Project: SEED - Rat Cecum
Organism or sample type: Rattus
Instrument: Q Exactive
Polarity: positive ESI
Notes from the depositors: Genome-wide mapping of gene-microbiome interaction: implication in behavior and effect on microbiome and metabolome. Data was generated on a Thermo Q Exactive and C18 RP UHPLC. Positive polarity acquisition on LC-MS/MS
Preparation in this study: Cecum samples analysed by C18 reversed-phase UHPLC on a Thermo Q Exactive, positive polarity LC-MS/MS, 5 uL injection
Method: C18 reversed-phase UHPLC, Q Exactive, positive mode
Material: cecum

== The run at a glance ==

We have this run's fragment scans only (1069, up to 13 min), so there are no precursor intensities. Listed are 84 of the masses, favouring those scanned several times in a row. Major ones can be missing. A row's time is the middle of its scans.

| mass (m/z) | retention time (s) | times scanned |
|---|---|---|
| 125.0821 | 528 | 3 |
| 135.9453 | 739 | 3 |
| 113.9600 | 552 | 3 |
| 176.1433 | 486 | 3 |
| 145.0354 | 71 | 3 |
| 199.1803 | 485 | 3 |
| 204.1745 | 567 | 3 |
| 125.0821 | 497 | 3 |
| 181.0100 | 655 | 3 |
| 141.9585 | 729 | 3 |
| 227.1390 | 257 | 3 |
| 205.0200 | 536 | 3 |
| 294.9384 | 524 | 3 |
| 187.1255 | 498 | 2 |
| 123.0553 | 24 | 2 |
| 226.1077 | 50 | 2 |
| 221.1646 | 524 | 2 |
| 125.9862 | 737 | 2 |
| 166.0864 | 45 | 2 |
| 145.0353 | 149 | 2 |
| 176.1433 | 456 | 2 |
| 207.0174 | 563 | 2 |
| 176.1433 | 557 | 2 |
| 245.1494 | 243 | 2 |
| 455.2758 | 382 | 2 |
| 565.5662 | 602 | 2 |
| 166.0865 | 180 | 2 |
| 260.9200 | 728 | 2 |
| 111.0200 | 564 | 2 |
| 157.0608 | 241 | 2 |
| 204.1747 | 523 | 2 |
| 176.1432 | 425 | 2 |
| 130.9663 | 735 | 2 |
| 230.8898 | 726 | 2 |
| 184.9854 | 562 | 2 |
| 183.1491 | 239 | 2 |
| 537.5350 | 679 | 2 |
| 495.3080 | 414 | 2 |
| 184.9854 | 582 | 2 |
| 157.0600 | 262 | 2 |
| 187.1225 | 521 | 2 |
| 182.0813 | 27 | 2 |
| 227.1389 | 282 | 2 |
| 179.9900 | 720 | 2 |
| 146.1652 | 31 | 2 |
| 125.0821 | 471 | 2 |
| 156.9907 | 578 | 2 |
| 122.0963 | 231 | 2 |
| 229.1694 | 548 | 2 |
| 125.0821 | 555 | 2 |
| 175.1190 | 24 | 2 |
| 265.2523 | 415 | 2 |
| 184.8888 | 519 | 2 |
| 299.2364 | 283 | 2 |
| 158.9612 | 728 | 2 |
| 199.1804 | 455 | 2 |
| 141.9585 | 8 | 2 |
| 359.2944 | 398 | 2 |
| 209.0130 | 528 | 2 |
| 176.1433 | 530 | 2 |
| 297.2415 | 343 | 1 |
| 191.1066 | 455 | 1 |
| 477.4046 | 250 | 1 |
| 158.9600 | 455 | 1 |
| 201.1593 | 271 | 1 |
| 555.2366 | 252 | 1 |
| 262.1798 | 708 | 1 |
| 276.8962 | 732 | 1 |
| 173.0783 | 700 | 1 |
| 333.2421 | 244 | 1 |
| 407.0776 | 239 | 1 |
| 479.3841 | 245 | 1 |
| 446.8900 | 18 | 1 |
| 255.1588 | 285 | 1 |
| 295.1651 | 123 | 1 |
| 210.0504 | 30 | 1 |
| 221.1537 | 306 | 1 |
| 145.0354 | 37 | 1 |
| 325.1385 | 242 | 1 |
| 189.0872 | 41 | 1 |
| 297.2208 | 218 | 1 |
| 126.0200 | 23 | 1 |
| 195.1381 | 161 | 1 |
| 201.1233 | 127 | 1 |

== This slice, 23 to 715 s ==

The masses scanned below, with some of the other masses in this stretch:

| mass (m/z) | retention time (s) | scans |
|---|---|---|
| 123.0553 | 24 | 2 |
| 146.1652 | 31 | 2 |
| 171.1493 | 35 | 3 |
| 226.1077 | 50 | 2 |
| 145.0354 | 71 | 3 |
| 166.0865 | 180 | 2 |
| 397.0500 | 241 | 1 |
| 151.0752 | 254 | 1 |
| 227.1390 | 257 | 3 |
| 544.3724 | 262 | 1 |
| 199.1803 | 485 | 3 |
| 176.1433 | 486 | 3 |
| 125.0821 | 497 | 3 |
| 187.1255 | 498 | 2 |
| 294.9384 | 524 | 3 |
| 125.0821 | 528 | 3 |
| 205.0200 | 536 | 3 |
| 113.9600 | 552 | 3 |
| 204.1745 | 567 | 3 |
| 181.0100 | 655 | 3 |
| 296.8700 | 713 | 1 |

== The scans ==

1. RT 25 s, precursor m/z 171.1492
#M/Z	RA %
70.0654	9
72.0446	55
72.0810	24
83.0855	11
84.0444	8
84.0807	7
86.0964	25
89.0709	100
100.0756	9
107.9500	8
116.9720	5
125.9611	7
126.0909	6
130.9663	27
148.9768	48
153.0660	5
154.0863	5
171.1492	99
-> Assigned ions: 89.0709 C3H9N2O+, 86.0964 C5H12N+, 83.0855 C6H11+, 72.0810 C4H10N+, 72.0446 C3H6NO+, 70.0654 C4H8N+. Tentatively 3-Cyclohexyl-1,1-dimethylurea, CN(C)C(=O)NC1CCCCC1 (C9H18N2O, [M+H]+). Confidence 0.56.
Possible structures for C9H18N2O [M+H]+ (probability):
  56% 3-Cyclohexyl-1,1-dimethylurea, CN(C)C(=O)NC1CCCCC1
  44% none of these

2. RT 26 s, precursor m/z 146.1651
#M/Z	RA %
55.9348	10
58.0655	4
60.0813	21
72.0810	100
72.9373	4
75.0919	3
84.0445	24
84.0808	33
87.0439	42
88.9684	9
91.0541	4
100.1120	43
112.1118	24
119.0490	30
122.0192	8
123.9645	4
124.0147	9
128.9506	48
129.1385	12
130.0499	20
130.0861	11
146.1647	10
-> Assigned product ions: 100.1120 C6H14N+, 72.0810 C4H10N+. Tentatively spermidine, NCCCCNCCCN (C7H19N3, [M+H]+).

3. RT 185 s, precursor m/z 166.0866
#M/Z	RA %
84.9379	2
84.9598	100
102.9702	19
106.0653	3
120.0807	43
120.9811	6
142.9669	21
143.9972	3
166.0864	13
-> Ion formula C9H12NO2+; adduct and structure open. Much of the strong signal is not assigned to this ion.

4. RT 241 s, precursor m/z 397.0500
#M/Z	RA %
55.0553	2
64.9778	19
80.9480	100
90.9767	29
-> Likely inorganic or metal-containing ion. Confidence 0.80.

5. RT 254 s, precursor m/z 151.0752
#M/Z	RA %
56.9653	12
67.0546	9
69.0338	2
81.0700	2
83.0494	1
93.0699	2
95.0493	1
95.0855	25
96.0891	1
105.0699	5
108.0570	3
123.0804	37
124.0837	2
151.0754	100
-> Peaks explained: 123.0804 C8H11O+, 95.0855 C7H11+, 67.0546 C5H7+. Ion C9H11O2+, likely [M+H]+ of C9H10O2; structure open. Confidence 0.72.
Possible structures for C9H10O2 [M+H]+ (probability):
  12% 2-Ethyl-4-(2-furanyl)-2-propenal, CCC(C=O)=Cc1ccco1
  6% 2-methyl-3-(3-methylfuran-2-yl)prop-2-enal, CC(C=O)=Cc1occc1C
  82% none of these

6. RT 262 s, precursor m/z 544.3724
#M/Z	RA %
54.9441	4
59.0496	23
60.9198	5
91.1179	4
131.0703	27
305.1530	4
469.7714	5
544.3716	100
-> Ion C29H51N3NaO5+, likely [M+Na]+ of C29H51N3O5; structure open. Confidence 0.81. Likely class: Steroids and steroid derivatives. This ion alone may not settle the call.

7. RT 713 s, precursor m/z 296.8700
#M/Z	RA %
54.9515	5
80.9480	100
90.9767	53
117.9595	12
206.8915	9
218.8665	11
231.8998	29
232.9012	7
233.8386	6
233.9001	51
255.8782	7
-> Likely inorganic or metal-containing ion. Confidence 0.80.

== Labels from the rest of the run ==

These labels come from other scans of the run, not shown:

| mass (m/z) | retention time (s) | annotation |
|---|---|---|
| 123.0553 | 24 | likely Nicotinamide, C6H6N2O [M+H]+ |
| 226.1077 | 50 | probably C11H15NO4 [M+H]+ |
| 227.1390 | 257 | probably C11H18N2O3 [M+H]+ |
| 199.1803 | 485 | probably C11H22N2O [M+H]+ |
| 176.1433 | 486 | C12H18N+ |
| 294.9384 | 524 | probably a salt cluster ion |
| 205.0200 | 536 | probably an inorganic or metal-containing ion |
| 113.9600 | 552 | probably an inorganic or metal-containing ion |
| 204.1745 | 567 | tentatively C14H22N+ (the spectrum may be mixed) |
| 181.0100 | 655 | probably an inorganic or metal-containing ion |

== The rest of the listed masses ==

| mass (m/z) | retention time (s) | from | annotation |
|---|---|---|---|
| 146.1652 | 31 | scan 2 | tentatively spermidine, C7H19N3 [M+H]+ |
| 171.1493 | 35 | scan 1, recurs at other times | tentatively 3-Cyclohexyl-1,1-dimethylurea, C9H18N2O [M+H]+ (perhaps background, or a peak's tail) |
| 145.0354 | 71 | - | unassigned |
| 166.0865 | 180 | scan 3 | probably C9H12NO2+ (the spectrum may be mixed) |
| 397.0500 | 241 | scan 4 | probably an inorganic or metal-containing ion |
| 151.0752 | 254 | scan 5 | probably C9H10O2 [M+H]+ |
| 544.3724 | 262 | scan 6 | probably C29H51N3O5 [M+Na]+ |
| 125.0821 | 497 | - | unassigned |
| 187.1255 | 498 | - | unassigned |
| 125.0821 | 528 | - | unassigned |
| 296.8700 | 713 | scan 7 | probably an inorganic or metal-containing ion |